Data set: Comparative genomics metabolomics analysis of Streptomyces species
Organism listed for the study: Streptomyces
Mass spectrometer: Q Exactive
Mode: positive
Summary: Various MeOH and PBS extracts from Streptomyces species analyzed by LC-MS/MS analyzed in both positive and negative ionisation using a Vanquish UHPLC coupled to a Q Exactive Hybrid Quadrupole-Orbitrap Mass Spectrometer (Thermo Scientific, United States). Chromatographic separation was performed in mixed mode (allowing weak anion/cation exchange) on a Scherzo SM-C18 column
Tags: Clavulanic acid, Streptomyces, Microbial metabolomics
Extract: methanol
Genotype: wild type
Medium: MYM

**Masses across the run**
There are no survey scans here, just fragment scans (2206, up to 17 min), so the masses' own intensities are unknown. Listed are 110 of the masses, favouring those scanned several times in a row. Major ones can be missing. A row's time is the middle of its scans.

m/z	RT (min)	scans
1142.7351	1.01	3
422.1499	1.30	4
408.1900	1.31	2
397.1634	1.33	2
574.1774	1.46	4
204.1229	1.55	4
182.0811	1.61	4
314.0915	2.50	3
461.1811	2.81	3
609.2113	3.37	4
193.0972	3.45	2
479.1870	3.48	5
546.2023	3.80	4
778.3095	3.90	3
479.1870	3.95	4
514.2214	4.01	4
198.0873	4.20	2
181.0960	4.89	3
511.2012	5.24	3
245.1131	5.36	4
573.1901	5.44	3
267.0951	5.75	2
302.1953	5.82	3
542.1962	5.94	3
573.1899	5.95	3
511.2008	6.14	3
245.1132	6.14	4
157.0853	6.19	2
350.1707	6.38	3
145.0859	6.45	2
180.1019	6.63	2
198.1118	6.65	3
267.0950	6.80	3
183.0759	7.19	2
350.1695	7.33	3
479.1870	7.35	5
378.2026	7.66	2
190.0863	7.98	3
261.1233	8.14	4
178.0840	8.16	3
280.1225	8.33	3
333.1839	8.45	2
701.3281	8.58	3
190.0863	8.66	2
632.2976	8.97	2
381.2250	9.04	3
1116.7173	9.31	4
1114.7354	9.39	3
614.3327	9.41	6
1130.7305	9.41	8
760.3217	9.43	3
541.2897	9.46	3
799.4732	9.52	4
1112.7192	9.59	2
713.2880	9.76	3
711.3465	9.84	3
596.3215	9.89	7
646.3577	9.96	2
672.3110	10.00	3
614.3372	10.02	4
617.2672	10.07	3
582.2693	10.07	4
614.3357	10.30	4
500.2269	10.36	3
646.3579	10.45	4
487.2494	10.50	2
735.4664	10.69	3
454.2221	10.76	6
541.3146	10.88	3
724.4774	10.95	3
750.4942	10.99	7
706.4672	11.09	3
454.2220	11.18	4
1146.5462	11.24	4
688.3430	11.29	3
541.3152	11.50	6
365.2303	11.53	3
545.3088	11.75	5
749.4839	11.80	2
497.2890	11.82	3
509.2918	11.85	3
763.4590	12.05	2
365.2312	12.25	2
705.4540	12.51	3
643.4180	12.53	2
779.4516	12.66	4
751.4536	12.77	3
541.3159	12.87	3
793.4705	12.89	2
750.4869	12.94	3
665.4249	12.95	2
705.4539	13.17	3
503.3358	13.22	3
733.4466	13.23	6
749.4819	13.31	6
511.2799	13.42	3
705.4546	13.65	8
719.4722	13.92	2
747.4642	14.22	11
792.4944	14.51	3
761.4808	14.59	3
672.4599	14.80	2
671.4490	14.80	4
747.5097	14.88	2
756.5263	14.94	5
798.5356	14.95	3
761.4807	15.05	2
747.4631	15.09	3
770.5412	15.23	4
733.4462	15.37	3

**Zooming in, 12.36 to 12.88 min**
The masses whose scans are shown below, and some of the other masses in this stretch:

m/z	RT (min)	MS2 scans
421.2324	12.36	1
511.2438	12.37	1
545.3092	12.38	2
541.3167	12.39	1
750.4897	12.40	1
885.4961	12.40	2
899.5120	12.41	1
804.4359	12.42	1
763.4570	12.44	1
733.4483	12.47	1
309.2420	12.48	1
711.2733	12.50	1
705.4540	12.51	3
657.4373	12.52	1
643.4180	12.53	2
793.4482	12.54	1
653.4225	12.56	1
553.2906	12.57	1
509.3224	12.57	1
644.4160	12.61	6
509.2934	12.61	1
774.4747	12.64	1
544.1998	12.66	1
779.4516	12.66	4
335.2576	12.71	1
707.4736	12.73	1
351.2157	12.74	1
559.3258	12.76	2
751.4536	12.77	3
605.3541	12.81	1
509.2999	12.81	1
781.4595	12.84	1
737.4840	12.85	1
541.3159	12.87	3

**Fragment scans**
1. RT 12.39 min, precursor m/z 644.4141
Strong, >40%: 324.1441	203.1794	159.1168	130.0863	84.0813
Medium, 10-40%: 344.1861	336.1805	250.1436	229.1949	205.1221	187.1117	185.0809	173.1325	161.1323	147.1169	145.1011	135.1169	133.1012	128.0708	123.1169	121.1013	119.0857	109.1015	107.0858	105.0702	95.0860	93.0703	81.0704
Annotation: Composition C37H58NO8+; not identified further. Confidence 0.98.
Fragment ions: m/z 344.1861 C20H26NO4+; m/z 336.1805 C18H26NO5+; m/z 324.1441 C16H22NO6+; m/z 250.1436 C14H20NO3+; m/z 229.1949 C17H25+; m/z 205.1221 C13H17O2+; m/z 203.1794 C15H23+; m/z 187.1117 C13H15O+; m/z 185.0809 C9H13O4+; m/z 173.1325 C13H17+; m/z 161.1323 C12H17+; m/z 159.1168 C12H15+; m/z 147.1169 C11H15+; m/z 145.1011 C11H13+; m/z 135.1169 C10H15+; m/z 133.1012 C10H13+; m/z 130.0863 C6H12NO2+; m/z 128.0708 C6H10NO2+; m/z 123.1169 C9H15+; m/z 121.1013 C9H13+; m/z 119.0857 C9H11+; m/z 109.1015 C8H13+; m/z 107.0858 C8H11+; m/z 105.0702 C8H9+; m/z 95.0860 C7H11+; m/z 93.0703 C7H9+; m/z 84.0813 C5H10N+; m/z 81.0704 C6H9+

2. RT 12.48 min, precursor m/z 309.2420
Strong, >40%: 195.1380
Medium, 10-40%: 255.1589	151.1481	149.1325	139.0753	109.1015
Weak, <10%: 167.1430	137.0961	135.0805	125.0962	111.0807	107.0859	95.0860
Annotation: Composition C19H33O3+; not identified further. Confidence 0.93.
Fragment ions: m/z 195.1380 C12H19O2+; m/z 167.1430 C11H19O+; m/z 151.1481 C11H19+; m/z 149.1325 C11H17+; m/z 139.0753 C8H11O2+; m/z 137.0961 C9H13O+; m/z 135.0805 C9H11O+; m/z 125.0962 C8H13O+; m/z 111.0807 C7H11O+; m/z 109.1015 C8H13+; m/z 107.0859 C8H11+; m/z 95.0860 C7H11+

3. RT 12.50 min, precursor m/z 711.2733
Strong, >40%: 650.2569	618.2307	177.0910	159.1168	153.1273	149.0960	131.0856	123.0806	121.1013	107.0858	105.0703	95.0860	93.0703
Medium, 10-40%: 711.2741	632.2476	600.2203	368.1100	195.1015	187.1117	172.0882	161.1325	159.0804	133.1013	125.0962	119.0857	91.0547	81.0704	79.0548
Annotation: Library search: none. No confident formula. Small ions: 161.1325 C12H17+, 159.1168 C12H15+, 153.1273 C10H17O+, 149.0960 C10H13O+, 133.1013 C10H13+, 131.0856 C10H11+, 125.0962 C8H13O+, 123.0806 C8H11O+, 121.1013 C9H13+, 119.0857 C9H11+, 107.0858 C8H11+, 105.0703 C8H9+, 95.0860 C7H11+, 93.0703 C7H9+, 91.0547 C7H7+, 81.0704 C6H9+, 79.0548 C6H7+. Commonly read as 91.0547 (benzyl or tropylium), though other structures fit.

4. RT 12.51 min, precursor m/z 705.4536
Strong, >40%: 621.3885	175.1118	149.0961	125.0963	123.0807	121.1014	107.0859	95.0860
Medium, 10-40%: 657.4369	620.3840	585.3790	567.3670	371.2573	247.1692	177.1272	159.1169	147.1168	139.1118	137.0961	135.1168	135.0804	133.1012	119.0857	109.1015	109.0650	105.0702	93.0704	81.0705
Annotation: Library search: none. No confident formula. Small ions: 159.1169 C12H15+, 149.0961 C10H13O+, 147.1168 C11H15+, 139.1118 C9H15O+, 137.0961 C9H13O+, 135.1168 C10H15+, 135.0804 C9H11O+, 133.1012 C10H13+, 125.0963 C8H13O+, 123.0807 C8H11O+, 121.1014 C9H13+, 119.0857 C9H11+, 109.1015 C8H13+, 109.0650 C7H9O+, 107.0859 C8H11+, 105.0702 C8H9+, 95.0860 C7H11+, 93.0704 C7H9+, 81.0705 C6H9+.

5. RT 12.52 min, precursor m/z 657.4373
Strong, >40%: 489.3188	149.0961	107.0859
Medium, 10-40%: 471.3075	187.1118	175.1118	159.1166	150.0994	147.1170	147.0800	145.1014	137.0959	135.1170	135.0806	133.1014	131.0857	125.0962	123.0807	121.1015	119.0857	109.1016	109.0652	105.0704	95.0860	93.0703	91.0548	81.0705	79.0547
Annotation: C39H61O8+; most likely C39H60O8 as [M+H]+. No structure assigned. Confidence 0.73.
Possible structures for C39H60O8 [M+H]+ (probability): C=CC=CCCC1OC2CCC3(C)OC4C(O)CC5(C)OC(CCC=C(C)C(C)=CC=O)C(C)CC5OC4CC3OC2CCC1(C)O, p=15%; C=CC=CCCC1CC(C)(O)CC2OC3CC4OC5CC(C)C(CCC=C(C)C(C)=CC=O)OC5(C)CC(O)C4OC3(C)CCC2O1, p=10%; something else, p=75%
Fragment ions: m/z 187.1118 C13H15O+; m/z 175.1118 C12H15O+; m/z 159.1166 C12H15+; m/z 149.0961 C10H13O+; m/z 147.1170 C11H15+; m/z 147.0800 C10H11O+; m/z 145.1014 C11H13+; m/z 137.0959 C9H13O+; m/z 135.1170 C10H15+; m/z 135.0806 C9H11O+; m/z 133.1014 C10H13+; m/z 131.0857 C10H11+; m/z 125.0962 C8H13O+; m/z 123.0807 C8H11O+; m/z 121.1015 C9H13+; m/z 119.0857 C9H11+; m/z 109.1016 C8H13+; m/z 109.0652 C7H9O+; m/z 107.0859 C8H11+; m/z 105.0704 C8H9+; m/z 95.0860 C7H11+; m/z 93.0703 C7H9+; m/z 91.0548 C7H7+; m/z 81.0705 C6H9+; m/z 79.0547 C6H7+

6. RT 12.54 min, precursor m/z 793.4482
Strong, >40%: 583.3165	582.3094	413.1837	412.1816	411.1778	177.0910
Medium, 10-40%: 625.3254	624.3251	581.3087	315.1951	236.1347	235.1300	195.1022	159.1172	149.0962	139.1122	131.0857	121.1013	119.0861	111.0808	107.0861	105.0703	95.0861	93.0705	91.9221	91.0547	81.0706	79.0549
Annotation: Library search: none. No confident formula. Small ions: 159.1172 C12H15+, 149.0962 C10H13O+, 139.1122 C9H15O+, 131.0857 C10H11+, 121.1013 C9H13+, 119.0861 C9H11+, 111.0808 C7H11O+, 107.0861 C8H11+, 105.0703 C8H9+, 95.0861 C7H11+, 93.0705 C7H9+, 91.0547 C7H7+.

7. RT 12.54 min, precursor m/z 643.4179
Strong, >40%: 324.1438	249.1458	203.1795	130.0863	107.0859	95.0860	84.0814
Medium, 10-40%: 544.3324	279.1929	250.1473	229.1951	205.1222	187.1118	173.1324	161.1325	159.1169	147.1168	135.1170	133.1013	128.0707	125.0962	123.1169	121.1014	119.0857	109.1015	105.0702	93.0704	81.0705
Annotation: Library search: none. No confident formula. Small ions: 173.1324 C13H17+, 161.1325 C12H17+, 159.1169 C12H15+, 147.1168 C11H15+, 135.1170 C10H15+, 133.1013 C10H13+, 130.0863 C6H12NO2+, 128.0707 C6H10NO2+, 125.0962 C8H13O+, 123.1169 C9H15+, 121.1014 C9H13+, 119.0857 C9H11+, 109.1015 C8H13+, 107.0859 C8H11+, 105.0702 C8H9+, 95.0860 C7H11+, 93.0704 C7H9+, 84.0814 C5H10N+, 81.0705 C6H9+. Commonly read as 84.0814 (lysine or pipecolate immonium), though other structures fit.

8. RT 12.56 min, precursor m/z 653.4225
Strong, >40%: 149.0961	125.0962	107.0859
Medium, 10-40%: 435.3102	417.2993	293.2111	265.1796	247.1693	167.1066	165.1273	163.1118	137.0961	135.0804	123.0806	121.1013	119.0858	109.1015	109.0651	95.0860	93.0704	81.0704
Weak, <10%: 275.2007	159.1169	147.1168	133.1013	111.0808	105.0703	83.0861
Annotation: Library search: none. No confident formula. Small ions: 165.1273 C11H17O+, 163.1118 C11H15O+, 159.1169 C12H15+, 149.0961 C10H13O+, 147.1168 C11H15+, 137.0961 C9H13O+, 135.0804 C9H11O+, 133.1013 C10H13+, 125.0962 C8H13O+, 123.0806 C8H11O+, 121.1013 C9H13+, 119.0858 C9H11+, 111.0808 C7H11O+, 109.1015 C8H13+, 109.0651 C7H9O+, 107.0859 C8H11+, 105.0703 C8H9+, 95.0860 C7H11+, 93.0704 C7H9+, 83.0861 C6H11+, 81.0704 C6H9+.

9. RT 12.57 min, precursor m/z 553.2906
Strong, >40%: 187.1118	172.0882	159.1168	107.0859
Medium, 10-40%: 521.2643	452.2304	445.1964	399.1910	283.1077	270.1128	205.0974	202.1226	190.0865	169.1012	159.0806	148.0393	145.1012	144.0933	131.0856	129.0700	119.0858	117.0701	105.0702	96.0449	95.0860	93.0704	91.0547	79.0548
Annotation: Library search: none. Tentative formulas, best first: C31H41N2O7+, score 0.49. Precursor loses CH4O to 521.2643. Small ions: 169.1012 C13H13+, 159.1168 C12H15+, 145.1012 C11H13+, 131.0856 C10H11+, 129.0700 C10H9+, 119.0858 C9H11+, 117.0701 C9H9+, 107.0859 C8H11+, 105.0702 C8H9+, 96.0449 C5H6NO+, 95.0860 C7H11+, 93.0704 C7H9+, 91.0547 C7H7+, 79.0548 C6H7+. Commonly read as 91.0547 (benzyl or tropylium), though other structures fit.

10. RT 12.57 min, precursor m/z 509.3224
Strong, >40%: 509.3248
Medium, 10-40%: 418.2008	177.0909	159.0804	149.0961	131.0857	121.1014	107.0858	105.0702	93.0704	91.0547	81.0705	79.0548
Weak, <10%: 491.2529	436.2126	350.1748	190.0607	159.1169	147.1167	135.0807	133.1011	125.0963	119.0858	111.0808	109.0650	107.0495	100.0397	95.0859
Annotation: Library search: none. Tentative formulas, best first: C27H45N2O7+, score 0.21. Small ions: 159.1169 C12H15+, 149.0961 C10H13O+, 147.1167 C11H15+, 135.0807 C9H11O+, 133.1011 C10H13+, 131.0857 C10H11+, 125.0963 C8H13O+, 121.1014 C9H13+, 119.0858 C9H11+, 111.0808 C7H11O+, 109.0650 C7H9O+, 107.0858 C8H11+, 107.0495 C7H7O+, 105.0702 C8H9+, 100.0397 C4H6NO2+, 95.0859 C7H11+, 93.0704 C7H9+, 91.0547 C7H7+, 81.0705 C6H9+, 79.0548 C6H7+. Commonly read as 91.0547 (benzyl or tropylium), though other structures fit.

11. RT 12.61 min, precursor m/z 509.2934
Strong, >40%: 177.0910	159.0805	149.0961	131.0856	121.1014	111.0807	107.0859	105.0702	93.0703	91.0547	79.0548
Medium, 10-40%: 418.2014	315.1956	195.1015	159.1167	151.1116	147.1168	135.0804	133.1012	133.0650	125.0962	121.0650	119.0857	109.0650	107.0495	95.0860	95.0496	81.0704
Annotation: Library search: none. Tentative formulas, best first: C28H45O6S+, score 0.72. Under C28H45O6S+: peaks explained: 315.1956 C20H27O3+, 195.1015 C11H15O3+, 177.0910 C11H13O2+, 159.1167 C12H15+, 159.0805 C11H11O+, 151.1116 C10H15O+, 149.0961 C10H13O+, 147.1168 C11H15+, 135.0804 C9H11O+, 133.1012 C10H13+, 133.0650 C9H9O+, 131.0856 C10H11+, 125.0962 C8H13O+, 121.1014 C9H13+, 121.0650 C8H9O+, 119.0857 C9H11+, 111.0807 C7H11O+, 109.0650 C7H9O+, 107.0859 C8H11+, 107.0495 C7H7O+, 105.0702 C8H9+, 95.0860 C7H11+, 95.0496 C6H7O+, 93.0703 C7H9+, 91.0547 C7H7+, 81.0704 C6H9+, 79.0548 C6H7+.

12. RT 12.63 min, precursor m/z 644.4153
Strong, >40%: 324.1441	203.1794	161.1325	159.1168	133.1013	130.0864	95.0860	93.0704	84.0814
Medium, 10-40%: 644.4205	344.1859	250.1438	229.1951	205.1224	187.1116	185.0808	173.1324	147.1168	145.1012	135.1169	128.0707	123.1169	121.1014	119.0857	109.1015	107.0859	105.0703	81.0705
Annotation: Composition C37H58NO8+; not identified further. Confidence 0.98.
Fragment ions: m/z 644.4205 C37H58NO8+ precursor; m/z 344.1859 C20H26NO4+; m/z 324.1441 C16H22NO6+; m/z 250.1438 C14H20NO3+; m/z 229.1951 C17H25+; m/z 205.1224 C13H17O2+; m/z 203.1794 C15H23+; m/z 187.1116 C13H15O+; m/z 185.0808 C9H13O4+; m/z 173.1324 C13H17+; m/z 161.1325 C12H17+; m/z 159.1168 C12H15+; m/z 147.1168 C11H15+; m/z 145.1012 C11H13+; m/z 135.1169 C10H15+; m/z 133.1013 C10H13+; m/z 130.0864 C6H12NO2+; m/z 128.0707 C6H10NO2+; m/z 123.1169 C9H15+; m/z 121.1014 C9H13+; m/z 119.0857 C9H11+; m/z 109.1015 C8H13+; m/z 107.0859 C8H11+; m/z 105.0703 C8H9+; m/z 95.0860 C7H11+; m/z 93.0704 C7H9+; m/z 84.0814 C5H10N+; m/z 81.0705 C6H9+

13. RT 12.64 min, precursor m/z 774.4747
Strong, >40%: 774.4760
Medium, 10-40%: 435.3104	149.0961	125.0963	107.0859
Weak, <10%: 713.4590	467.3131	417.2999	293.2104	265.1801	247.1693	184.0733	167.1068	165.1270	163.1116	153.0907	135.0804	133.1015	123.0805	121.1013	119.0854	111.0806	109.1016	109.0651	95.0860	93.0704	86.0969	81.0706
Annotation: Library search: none. No confident formula. Small ions: 163.1116 C11H15O+, 149.0961 C10H13O+, 135.0804 C9H11O+, 133.1015 C10H13+, 125.0963 C8H13O+, 123.0805 C8H11O+, 121.1013 C9H13+, 119.0854 C9H11+, 111.0806 C7H11O+, 109.1016 C8H13+, 109.0651 C7H9O+, 107.0859 C8H11+, 95.0860 C7H11+, 93.0704 C7H9+, 86.0969 C5H12N+.

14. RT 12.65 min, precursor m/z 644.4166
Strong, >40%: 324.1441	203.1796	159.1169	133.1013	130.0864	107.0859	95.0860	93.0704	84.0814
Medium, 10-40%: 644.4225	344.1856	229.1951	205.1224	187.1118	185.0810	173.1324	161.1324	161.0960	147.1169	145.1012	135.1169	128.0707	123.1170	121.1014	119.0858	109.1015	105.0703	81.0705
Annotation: Composition C37H58NO8+; not identified further. Confidence 0.98.
Fragment ions: m/z 644.4225 C37H58NO8+ precursor; m/z 344.1856 C20H26NO4+; m/z 324.1441 C16H22NO6+; m/z 229.1951 C17H25+; m/z 205.1224 C13H17O2+; m/z 203.1796 C15H23+; m/z 187.1118 C13H15O+; m/z 185.0810 C9H13O4+; m/z 173.1324 C13H17+; m/z 161.1324 C12H17+; m/z 161.0960 C11H13O+; m/z 159.1169 C12H15+; m/z 147.1169 C11H15+; m/z 145.1012 C11H13+; m/z 135.1169 C10H15+; m/z 133.1013 C10H13+; m/z 130.0864 C6H12NO2+; m/z 128.0707 C6H10NO2+; m/z 123.1170 C9H15+; m/z 121.1014 C9H13+; m/z 119.0858 C9H11+; m/z 109.1015 C8H13+; m/z 107.0859 C8H11+; m/z 105.0703 C8H9+; m/z 95.0860 C7H11+; m/z 93.0704 C7H9+; m/z 84.0814 C5H10N+; m/z 81.0705 C6H9+

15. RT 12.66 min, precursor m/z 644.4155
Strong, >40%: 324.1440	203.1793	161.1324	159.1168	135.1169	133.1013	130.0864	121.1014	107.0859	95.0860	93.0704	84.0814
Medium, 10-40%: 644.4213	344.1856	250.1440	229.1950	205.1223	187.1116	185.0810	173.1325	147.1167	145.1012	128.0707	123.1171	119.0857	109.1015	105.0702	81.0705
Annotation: Composition C37H58NO8+; not identified further. Confidence 0.98.
Fragment ions: m/z 644.4213 C37H58NO8+ precursor; m/z 344.1856 C20H26NO4+; m/z 324.1440 C16H22NO6+; m/z 250.1440 C14H20NO3+; m/z 229.1950 C17H25+; m/z 205.1223 C13H17O2+; m/z 203.1793 C15H23+; m/z 187.1116 C13H15O+; m/z 185.0810 C9H13O4+; m/z 173.1325 C13H17+; m/z 161.1324 C12H17+; m/z 159.1168 C12H15+; m/z 147.1167 C11H15+; m/z 145.1012 C11H13+; m/z 135.1169 C10H15+; m/z 133.1013 C10H13+; m/z 130.0864 C6H12NO2+; m/z 128.0707 C6H10NO2+; m/z 123.1171 C9H15+; m/z 121.1014 C9H13+; m/z 119.0857 C9H11+; m/z 109.1015 C8H13+; m/z 107.0859 C8H11+; m/z 105.0702 C8H9+; m/z 95.0860 C7H11+; m/z 93.0704 C7H9+; m/z 84.0814 C5H10N+; m/z 81.0705 C6H9+

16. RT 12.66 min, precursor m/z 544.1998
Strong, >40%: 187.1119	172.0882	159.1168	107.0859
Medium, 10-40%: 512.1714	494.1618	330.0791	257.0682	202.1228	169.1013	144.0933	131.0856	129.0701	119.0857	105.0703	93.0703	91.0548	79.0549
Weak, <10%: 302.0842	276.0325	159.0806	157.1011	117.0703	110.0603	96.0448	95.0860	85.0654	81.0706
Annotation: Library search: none. No confident formula. Small ions: 169.1013 C13H13+, 159.1168 C12H15+, 157.1011 C12H13+, 131.0856 C10H11+, 129.0701 C10H9+, 119.0857 C9H11+, 117.0703 C9H9+, 110.0603 C6H8NO+, 107.0859 C8H11+, 105.0703 C8H9+, 96.0448 C5H6NO+, 95.0860 C7H11+, 93.0703 C7H9+, 91.0548 C7H7+, 85.0654 C5H9O+. Commonly read as 91.0548 (benzyl or tropylium), though other structures fit.

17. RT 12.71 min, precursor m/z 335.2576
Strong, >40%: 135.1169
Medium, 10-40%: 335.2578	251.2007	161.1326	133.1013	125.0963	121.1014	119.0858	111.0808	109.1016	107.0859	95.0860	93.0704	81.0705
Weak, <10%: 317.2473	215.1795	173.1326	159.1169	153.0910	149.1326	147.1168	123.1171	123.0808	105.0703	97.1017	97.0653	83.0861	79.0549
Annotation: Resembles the [M+H-H2O]+ spectrum of FA 18:3;O (m/z 277.2162); the precursor differs by +C3H6O. Ion formula C21H35O3+. The link is tentative.
Fragment ions: m/z 335.2578 C21H35O3+ precursor; m/z 161.1326 C12H17+; m/z 159.1169 C12H15+; m/z 153.0910 C9H13O2+; m/z 149.1326 C11H17+; m/z 147.1168 C11H15+; m/z 135.1169 C10H15+; m/z 133.1013 C10H13+; m/z 125.0963 C8H13O+; m/z 123.1171 C9H15+; m/z 123.0808 C8H11O+; m/z 121.1014 C9H13+; m/z 119.0858 C9H11+; m/z 111.0808 C7H11O+; m/z 109.1016 C8H13+; m/z 107.0859 C8H11+; m/z 105.0703 C8H9+; m/z 97.1017 C7H13+; m/z 97.0653 C6H9O+; m/z 95.0860 C7H11+; m/z 93.0704 C7H9+; m/z 83.0861 C6H11+; m/z 81.0705 C6H9+; m/z 79.0549 C6H7+

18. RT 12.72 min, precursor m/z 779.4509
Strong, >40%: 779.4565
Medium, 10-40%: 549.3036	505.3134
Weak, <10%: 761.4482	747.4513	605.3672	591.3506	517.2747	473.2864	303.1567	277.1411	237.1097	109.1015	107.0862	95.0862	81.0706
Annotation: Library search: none. No confident formula. Small ions: 107.0862 C8H11+, 95.0862 C7H11+.

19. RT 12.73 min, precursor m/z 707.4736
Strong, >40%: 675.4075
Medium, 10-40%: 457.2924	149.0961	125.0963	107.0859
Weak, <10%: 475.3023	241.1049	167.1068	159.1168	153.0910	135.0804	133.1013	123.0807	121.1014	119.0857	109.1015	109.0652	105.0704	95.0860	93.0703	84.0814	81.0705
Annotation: Tentative composition C40H67O10+. This scan alone may not settle the call.

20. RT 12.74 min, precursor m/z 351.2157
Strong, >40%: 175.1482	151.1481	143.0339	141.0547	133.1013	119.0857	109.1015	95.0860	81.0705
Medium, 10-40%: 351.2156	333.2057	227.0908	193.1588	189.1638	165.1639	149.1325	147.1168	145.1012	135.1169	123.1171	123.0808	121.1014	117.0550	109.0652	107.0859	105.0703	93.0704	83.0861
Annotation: Composition C20H31O5+; not identified further. Confidence 1.00.
Fragment ions: m/z 351.2156 C20H31O5+ precursor; m/z 333.2057 C20H29O4+; m/z 227.0908 C11H15O5+; m/z 193.1588 C13H21O+; m/z 189.1638 C14H21+; m/z 175.1482 C13H19+; m/z 165.1639 C12H21+; m/z 151.1481 C11H19+; m/z 149.1325 C11H17+; m/z 147.1168 C11H15+; m/z 145.1012 C11H13+; m/z 143.0339 C6H7O4+; m/z 141.0547 C7H9O3+; m/z 135.1169 C10H15+; m/z 133.1013 C10H13+; m/z 123.1171 C9H15+; m/z 123.0808 C8H11O+; m/z 121.1014 C9H13+; m/z 119.0857 C9H11+; m/z 117.0550 C5H9O3+; m/z 109.1015 C8H13+; m/z 109.0652 C7H9O+; m/z 107.0859 C8H11+; m/z 105.0703 C8H9+; m/z 95.0860 C7H11+; m/z 93.0704 C7H9+; m/z 83.0861 C6H11+; m/z 81.0705 C6H9+

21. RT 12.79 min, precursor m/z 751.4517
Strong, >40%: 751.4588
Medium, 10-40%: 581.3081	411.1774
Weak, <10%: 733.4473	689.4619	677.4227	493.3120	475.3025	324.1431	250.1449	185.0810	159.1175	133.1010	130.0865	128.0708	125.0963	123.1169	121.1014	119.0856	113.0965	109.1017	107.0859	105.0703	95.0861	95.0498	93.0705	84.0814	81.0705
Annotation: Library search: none. No confident formula. Small ions: 159.1175 C12H15+, 133.1010 C10H13+, 130.0865 C6H12NO2+, 128.0708 C6H10NO2+, 125.0963 C8H13O+, 123.1169 C9H15+, 121.1014 C9H13+, 119.0856 C9H11+, 113.0965 C7H13O+, 109.1017 C8H13+, 107.0859 C8H11+, 105.0703 C8H9+, 95.0861 C7H11+, 95.0498 C6H7O+, 93.0705 C7H9+, 84.0814 C5H10N+. Commonly read as 84.0814 (lysine or pipecolate immonium), though other structures fit.

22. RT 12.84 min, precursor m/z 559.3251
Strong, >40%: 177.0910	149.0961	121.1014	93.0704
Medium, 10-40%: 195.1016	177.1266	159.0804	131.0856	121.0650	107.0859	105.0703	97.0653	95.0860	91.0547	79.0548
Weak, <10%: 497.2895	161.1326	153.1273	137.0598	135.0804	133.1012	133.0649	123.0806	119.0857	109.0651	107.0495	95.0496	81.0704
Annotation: Tentative composition C32H47O8+. This ion alone may not settle the call. Confidence 0.56.
Fragment ions: m/z 497.2895 C30H41O6+; m/z 195.1016 C11H15O3+; m/z 177.1266 C12H17O+; m/z 177.0910 C11H13O2+; m/z 161.1326 C12H17+; m/z 159.0804 C11H11O+; m/z 153.1273 C10H17O+; m/z 149.0961 C10H13O+; m/z 137.0598 C8H9O2+; m/z 135.0804 C9H11O+; m/z 133.1012 C10H13+; m/z 133.0649 C9H9O+; m/z 131.0856 C10H11+; m/z 123.0806 C8H11O+; m/z 121.1014 C9H13+; m/z 121.0650 C8H9O+; m/z 119.0857 C9H11+; m/z 109.0651 C7H9O+; m/z 107.0859 C8H11+; m/z 107.0495 C7H7O+; m/z 105.0703 C8H9+; m/z 97.0653 C6H9O+; m/z 95.0860 C7H11+; m/z 95.0496 C6H7O+; m/z 93.0704 C7H9+; m/z 91.0547 C7H7+; m/z 81.0704 C6H9+; m/z 79.0548 C6H7+

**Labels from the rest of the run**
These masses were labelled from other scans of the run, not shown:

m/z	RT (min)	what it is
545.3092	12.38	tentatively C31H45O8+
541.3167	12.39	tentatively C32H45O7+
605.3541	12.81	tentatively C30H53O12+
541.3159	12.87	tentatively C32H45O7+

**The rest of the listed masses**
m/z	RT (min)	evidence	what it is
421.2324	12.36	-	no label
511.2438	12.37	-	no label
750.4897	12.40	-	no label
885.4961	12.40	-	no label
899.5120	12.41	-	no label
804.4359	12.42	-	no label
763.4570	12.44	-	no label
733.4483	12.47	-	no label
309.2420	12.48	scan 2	C19H33O3+
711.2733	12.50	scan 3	no label
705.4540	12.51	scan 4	no label
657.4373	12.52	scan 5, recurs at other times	probably C39H60O8 [M+H]+ (perhaps background, or a peak's tail)
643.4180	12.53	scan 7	no label
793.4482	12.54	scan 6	no label
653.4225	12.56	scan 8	no label
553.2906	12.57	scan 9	no label
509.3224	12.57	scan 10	no label
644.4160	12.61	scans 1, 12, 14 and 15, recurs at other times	C37H58NO8+ (perhaps background, or a peak's tail)
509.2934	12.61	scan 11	no label
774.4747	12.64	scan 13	no label
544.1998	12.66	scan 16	no label
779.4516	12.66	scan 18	no label
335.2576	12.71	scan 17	C21H35O3+
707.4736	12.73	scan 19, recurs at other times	tentatively C40H67O10+ (perhaps background, or a peak's tail)
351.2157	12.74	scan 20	C20H31O5+
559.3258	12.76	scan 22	tentatively C32H47O8+
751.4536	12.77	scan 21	no label
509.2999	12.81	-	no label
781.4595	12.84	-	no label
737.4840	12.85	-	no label